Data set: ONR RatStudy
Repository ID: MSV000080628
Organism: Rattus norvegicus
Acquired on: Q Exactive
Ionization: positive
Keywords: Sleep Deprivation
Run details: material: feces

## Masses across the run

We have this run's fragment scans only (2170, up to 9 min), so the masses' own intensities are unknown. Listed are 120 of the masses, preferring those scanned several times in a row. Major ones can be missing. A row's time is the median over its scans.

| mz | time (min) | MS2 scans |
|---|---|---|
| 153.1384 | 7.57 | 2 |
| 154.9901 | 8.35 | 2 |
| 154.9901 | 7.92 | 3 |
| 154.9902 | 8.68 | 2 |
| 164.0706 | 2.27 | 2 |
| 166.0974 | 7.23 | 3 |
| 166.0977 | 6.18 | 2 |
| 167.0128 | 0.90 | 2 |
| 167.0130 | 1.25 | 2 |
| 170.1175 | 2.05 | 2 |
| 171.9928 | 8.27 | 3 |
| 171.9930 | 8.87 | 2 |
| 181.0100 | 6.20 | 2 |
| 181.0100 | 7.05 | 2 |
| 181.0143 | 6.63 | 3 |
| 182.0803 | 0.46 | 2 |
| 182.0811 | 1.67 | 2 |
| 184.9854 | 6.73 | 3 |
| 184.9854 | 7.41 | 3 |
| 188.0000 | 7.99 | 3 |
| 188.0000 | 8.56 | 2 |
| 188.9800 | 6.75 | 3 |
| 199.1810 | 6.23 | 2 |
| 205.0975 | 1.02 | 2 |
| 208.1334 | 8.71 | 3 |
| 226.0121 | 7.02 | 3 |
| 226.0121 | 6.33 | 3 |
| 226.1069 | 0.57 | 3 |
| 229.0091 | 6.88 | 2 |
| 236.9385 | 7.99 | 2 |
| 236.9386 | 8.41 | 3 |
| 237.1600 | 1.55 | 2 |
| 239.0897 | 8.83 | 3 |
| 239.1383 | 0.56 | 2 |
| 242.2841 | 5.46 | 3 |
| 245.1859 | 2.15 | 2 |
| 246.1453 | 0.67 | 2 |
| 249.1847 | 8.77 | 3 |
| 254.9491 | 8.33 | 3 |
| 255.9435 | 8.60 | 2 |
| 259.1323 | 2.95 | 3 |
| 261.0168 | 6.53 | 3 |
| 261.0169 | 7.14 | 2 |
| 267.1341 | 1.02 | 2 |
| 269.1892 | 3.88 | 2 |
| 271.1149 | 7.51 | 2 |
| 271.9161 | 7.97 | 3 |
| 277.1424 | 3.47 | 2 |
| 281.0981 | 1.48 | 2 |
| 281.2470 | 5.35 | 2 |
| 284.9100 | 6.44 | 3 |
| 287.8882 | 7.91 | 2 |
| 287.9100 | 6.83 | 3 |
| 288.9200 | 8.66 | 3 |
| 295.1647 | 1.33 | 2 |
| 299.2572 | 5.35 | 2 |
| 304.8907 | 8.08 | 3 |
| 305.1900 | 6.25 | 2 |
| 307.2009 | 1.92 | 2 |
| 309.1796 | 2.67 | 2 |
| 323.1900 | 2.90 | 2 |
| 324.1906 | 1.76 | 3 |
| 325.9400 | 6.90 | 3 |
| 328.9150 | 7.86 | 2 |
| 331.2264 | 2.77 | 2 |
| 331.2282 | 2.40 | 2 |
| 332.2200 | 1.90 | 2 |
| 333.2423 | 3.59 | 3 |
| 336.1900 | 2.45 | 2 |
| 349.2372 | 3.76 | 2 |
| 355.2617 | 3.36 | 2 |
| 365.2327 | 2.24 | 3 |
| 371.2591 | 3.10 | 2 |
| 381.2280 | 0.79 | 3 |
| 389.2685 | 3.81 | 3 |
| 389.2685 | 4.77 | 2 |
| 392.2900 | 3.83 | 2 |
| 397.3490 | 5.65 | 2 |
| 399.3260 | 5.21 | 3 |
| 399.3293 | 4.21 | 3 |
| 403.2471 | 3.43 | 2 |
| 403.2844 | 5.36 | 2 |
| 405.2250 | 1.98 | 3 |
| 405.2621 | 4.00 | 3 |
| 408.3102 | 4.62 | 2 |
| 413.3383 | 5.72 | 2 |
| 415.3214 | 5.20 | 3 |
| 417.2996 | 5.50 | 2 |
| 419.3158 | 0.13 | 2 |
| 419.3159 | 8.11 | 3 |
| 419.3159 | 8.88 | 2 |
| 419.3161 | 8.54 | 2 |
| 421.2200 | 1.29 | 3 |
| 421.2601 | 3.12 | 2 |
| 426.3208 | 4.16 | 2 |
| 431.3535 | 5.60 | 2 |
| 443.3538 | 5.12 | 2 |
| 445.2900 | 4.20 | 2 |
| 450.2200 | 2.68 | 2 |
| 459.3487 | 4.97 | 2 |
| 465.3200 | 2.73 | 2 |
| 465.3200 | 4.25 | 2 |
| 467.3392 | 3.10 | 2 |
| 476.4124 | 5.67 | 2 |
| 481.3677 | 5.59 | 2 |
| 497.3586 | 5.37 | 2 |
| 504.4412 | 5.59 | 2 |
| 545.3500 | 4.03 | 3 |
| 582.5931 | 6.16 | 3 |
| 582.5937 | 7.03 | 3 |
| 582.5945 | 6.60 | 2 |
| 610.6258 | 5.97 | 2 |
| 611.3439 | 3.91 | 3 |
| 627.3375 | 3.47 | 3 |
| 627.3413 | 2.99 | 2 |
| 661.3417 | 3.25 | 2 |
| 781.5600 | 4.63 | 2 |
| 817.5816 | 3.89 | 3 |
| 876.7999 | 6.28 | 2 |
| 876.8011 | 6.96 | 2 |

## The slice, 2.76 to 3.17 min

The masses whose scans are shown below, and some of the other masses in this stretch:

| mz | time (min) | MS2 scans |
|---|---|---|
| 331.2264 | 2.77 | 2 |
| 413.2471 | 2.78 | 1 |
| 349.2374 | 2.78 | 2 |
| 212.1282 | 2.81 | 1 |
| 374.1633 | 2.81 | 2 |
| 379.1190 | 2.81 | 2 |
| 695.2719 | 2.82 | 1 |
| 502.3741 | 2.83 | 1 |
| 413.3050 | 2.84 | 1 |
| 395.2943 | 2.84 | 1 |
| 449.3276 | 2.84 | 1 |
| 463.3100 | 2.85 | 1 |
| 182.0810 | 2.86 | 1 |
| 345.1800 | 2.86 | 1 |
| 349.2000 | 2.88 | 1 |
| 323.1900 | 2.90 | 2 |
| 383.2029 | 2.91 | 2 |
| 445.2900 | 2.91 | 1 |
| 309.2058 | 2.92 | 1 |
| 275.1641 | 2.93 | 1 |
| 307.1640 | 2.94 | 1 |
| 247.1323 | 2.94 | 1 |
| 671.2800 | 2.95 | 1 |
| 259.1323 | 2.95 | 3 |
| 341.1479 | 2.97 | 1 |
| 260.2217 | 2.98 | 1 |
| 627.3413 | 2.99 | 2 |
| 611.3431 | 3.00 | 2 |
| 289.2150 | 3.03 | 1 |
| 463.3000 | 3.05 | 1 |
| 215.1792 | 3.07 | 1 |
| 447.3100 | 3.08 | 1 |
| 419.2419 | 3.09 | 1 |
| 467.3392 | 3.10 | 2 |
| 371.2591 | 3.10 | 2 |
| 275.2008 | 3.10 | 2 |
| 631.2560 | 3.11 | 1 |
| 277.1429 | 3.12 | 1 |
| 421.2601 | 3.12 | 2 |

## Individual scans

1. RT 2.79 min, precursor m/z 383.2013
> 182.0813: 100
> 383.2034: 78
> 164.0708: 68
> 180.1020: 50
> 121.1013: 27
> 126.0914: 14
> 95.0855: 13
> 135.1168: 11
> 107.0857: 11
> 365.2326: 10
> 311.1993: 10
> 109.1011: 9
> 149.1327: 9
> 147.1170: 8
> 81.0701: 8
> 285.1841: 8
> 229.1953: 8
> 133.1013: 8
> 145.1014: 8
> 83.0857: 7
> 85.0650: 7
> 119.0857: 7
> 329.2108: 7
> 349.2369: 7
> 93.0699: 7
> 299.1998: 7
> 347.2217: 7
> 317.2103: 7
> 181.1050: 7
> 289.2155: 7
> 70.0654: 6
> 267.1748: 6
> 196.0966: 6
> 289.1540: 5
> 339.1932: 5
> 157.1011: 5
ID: Ion formula probably C16H27N6O5+. The call may need more than this one scan.

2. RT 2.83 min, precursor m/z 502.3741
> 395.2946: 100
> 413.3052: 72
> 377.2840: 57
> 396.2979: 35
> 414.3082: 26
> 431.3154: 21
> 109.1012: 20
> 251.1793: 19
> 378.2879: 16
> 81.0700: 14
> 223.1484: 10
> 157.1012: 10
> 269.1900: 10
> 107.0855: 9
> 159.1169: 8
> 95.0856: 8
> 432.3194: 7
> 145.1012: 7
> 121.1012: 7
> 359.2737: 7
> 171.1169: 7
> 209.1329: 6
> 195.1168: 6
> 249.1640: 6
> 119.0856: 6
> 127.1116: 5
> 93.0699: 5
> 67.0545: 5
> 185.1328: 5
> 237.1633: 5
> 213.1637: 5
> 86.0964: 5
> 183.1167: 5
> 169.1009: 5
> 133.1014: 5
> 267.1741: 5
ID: The ion is C27H52NO7+.

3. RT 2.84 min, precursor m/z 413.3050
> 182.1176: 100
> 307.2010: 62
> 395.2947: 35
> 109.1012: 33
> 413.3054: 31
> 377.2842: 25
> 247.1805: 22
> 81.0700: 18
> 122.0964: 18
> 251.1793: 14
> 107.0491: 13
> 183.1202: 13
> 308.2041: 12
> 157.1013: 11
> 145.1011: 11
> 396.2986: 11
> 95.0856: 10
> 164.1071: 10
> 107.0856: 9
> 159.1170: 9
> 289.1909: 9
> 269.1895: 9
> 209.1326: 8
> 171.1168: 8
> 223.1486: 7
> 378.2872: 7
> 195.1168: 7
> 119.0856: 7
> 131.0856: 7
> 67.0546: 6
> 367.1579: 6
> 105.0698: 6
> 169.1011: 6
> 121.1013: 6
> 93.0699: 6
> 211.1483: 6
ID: Ion C27H41O3+, likely [M+H-2H2O]+ of C27H44O5; structure open.

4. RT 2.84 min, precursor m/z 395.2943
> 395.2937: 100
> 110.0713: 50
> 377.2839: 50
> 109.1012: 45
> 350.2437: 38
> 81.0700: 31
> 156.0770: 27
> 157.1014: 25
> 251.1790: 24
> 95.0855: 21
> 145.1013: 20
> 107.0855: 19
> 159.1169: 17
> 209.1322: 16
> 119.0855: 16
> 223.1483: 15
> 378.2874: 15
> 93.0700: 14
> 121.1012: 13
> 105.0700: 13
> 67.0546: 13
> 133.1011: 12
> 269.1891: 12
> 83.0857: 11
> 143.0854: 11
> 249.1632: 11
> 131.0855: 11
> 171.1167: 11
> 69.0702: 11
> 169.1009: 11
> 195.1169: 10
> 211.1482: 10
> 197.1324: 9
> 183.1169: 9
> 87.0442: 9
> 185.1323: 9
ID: The ion is C27H39O2+. Likely class: Steroids and steroid derivatives.

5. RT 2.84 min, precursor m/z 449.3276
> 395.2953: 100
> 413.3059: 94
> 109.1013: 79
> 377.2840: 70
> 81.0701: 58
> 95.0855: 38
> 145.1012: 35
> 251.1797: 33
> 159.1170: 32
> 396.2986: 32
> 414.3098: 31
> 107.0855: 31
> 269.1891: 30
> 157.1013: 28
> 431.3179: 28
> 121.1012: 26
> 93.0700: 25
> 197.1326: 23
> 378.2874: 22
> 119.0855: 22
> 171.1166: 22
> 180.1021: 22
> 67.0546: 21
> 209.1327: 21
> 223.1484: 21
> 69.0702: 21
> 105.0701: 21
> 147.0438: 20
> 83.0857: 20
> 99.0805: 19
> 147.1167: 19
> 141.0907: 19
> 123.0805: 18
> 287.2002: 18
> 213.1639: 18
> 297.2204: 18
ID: Elutes with scan 3, and the two masses fit one molecule, C27H44O5, as [M+H-2H2O]+ there and [M+H]+ here. Going by this scan only: Precursor loses H2O to 431.3179, 2 H2O to 413.3059, 3 H2O to 395.2953. By mass alone: 159.1170 C12H15+, 145.1012 C11H13+, 109.1013 C8H13+, 95.0855 C7H11+, 81.0701 C6H9+.

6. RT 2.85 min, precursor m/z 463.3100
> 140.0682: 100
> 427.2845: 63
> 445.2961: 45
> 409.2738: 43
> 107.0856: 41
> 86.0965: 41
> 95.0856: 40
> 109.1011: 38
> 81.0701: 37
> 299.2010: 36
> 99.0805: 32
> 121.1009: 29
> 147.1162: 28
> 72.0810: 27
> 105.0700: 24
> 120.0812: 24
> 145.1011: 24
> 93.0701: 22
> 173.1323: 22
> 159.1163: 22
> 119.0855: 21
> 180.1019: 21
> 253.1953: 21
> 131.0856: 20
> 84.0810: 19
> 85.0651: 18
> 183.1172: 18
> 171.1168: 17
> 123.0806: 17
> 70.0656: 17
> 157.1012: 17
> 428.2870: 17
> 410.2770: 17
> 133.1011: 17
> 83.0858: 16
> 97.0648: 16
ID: By mass alone: 109.1011 C8H13+, 107.0856 C8H11+, 95.0856 C7H11+, 86.0965 C5H12N+, 81.0701 C6H9+. Commonly read as 86.0965 (leucine or isoleucine immonium), though other structures fit.

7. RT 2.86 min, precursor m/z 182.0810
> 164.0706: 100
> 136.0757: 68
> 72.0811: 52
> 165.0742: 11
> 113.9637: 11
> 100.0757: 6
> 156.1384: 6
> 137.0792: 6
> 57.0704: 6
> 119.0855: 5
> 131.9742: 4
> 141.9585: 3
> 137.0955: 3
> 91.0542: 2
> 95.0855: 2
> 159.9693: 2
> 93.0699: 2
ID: The ion is C9H12NO3+.

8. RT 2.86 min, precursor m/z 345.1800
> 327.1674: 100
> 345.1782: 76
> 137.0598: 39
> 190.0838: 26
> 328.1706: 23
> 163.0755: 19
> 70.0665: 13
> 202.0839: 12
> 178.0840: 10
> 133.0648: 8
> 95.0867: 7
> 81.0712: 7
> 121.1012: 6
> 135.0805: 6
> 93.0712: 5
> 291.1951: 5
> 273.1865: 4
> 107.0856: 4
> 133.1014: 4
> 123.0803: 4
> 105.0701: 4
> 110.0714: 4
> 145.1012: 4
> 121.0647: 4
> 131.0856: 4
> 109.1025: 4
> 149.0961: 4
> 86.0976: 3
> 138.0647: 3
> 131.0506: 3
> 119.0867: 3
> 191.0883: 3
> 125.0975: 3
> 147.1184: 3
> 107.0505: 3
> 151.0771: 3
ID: By mass alone: 95.0867 C7H11+.

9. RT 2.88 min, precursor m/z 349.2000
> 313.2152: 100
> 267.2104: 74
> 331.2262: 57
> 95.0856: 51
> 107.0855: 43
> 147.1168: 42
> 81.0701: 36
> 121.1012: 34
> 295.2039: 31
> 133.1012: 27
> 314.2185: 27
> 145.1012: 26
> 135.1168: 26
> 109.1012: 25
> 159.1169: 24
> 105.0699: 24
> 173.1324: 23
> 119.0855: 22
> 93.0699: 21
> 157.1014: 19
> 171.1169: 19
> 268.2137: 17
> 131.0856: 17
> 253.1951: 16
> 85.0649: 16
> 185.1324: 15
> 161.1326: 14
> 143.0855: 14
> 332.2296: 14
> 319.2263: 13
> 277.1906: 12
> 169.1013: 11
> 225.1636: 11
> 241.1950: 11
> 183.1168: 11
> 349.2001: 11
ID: The ion is C20H29O5+.

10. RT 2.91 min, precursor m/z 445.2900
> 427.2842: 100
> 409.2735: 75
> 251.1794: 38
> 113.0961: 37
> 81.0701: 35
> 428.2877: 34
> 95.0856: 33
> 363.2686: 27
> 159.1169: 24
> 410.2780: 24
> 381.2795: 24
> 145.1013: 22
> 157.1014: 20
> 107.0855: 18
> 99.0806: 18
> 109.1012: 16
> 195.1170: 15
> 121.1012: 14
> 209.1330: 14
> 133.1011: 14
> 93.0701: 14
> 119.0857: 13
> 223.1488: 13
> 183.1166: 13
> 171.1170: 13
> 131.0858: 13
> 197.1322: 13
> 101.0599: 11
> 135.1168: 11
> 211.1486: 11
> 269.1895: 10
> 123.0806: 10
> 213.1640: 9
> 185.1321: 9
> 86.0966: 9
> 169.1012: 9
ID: By mass alone: 159.1169 C12H15+, 157.1014 C12H13+, 145.1013 C11H13+, 95.0856 C7H11+, 81.0701 C6H9+.

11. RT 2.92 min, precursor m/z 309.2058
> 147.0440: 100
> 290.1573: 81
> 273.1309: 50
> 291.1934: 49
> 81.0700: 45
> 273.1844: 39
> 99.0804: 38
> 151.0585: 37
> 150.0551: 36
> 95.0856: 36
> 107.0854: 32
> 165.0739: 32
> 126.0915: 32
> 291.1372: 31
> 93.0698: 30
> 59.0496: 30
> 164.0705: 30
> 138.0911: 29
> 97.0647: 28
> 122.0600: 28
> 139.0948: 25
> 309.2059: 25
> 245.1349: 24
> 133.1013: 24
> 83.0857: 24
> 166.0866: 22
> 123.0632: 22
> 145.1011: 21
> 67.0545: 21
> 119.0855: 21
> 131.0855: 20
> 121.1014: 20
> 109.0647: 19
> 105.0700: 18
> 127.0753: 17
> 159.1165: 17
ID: The ion is C18H29O4+.

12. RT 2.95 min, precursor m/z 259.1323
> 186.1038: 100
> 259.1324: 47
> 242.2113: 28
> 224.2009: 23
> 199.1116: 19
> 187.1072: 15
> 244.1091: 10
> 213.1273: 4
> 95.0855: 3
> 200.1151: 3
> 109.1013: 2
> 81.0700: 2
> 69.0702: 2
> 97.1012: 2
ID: Ion C16H19O3+, likely [M+H]+ of C16H18O3; structure open.

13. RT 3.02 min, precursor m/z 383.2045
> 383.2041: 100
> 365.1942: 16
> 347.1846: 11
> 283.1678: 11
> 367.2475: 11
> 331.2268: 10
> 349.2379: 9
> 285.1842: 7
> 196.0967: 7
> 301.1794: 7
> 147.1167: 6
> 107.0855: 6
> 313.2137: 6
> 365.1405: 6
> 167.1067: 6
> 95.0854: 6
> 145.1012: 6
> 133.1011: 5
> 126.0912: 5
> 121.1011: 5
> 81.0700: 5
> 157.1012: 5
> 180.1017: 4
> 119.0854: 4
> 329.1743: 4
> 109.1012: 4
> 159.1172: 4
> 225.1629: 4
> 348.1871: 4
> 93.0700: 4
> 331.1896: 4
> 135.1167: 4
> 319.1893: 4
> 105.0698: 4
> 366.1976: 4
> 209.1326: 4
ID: Ion formula probably C20H31O7+. This ion alone may not settle the call.

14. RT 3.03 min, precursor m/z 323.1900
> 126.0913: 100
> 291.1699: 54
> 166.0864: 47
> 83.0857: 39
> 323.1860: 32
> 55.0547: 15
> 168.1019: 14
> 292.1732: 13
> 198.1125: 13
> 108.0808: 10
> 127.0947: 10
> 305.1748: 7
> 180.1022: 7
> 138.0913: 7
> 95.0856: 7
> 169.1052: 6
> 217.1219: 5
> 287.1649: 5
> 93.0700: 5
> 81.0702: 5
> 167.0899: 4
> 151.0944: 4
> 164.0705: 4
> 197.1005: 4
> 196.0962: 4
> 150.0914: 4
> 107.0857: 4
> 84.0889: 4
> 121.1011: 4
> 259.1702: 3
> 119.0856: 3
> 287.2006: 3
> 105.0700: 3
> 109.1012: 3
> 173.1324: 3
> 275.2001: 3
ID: By mass alone: 108.0808 C7H10N+, 95.0856 C7H11+, 93.0700 C7H9+, 83.0857 C6H11+, 55.0547 C4H7+.

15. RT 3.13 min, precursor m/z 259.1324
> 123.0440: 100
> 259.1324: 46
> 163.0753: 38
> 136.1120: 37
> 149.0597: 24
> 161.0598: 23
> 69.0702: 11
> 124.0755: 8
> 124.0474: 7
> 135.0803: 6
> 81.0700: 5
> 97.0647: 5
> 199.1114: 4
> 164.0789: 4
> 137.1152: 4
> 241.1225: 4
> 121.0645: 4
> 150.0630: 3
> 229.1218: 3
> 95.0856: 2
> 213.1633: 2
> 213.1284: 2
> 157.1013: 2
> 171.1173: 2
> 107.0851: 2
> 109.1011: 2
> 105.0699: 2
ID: The ion is C16H19O3+.

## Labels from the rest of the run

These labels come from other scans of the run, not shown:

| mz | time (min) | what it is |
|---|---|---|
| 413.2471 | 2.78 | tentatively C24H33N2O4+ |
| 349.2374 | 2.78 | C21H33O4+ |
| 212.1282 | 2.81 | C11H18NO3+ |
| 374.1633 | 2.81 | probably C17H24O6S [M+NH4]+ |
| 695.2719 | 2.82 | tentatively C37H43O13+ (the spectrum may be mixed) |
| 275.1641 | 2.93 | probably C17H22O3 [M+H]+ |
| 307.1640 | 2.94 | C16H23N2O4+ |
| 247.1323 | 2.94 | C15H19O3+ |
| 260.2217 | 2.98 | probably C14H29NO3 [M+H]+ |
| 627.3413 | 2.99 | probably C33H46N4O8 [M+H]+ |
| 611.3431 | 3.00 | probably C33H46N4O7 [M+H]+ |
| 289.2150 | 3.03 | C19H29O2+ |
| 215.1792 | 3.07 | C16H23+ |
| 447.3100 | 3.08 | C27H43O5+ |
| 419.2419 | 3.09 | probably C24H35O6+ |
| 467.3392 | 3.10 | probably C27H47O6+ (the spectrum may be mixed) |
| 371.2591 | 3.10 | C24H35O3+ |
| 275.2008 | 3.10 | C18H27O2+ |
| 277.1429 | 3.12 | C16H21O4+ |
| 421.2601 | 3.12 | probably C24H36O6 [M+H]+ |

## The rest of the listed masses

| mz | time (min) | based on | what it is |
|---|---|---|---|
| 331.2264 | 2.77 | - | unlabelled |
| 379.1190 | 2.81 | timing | probably [M+Na]+ of the molecule that gives 374.1633 (C17H24O6S) |
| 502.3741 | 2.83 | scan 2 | probably C27H52NO7+ |
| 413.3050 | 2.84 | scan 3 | probably C27H44O5 [M+H-2H2O]+ |
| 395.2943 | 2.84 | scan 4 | C27H39O2+ |
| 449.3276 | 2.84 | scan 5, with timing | probably [M+H]+ of the molecule that gives 413.3050 (C27H44O5) |
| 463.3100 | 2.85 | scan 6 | unlabelled |
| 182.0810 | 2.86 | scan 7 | C9H12NO3+ |
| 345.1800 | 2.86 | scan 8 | unlabelled |
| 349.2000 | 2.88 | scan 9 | C20H29O5+ |
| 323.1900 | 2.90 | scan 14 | unlabelled |
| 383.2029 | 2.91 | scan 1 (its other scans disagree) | tentatively C16H27N6O5+ |
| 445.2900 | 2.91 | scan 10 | unlabelled |
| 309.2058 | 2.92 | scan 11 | C18H29O4+ |
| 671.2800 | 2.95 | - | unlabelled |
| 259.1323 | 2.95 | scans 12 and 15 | probably C16H18O3 [M+H]+ |
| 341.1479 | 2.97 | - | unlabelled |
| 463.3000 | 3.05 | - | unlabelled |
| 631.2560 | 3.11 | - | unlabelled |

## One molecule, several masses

- At 2.81 min, 2 masses probably come from one molecule, C17H24O6S: 374.1633 [M+NH4]+ and 379.1190 [M+Na]+.
- At 2.84 min, 2 masses probably come from one molecule, C27H44O5: 413.3050 [M+H-2H2O]+ and 449.3276 [M+H]+.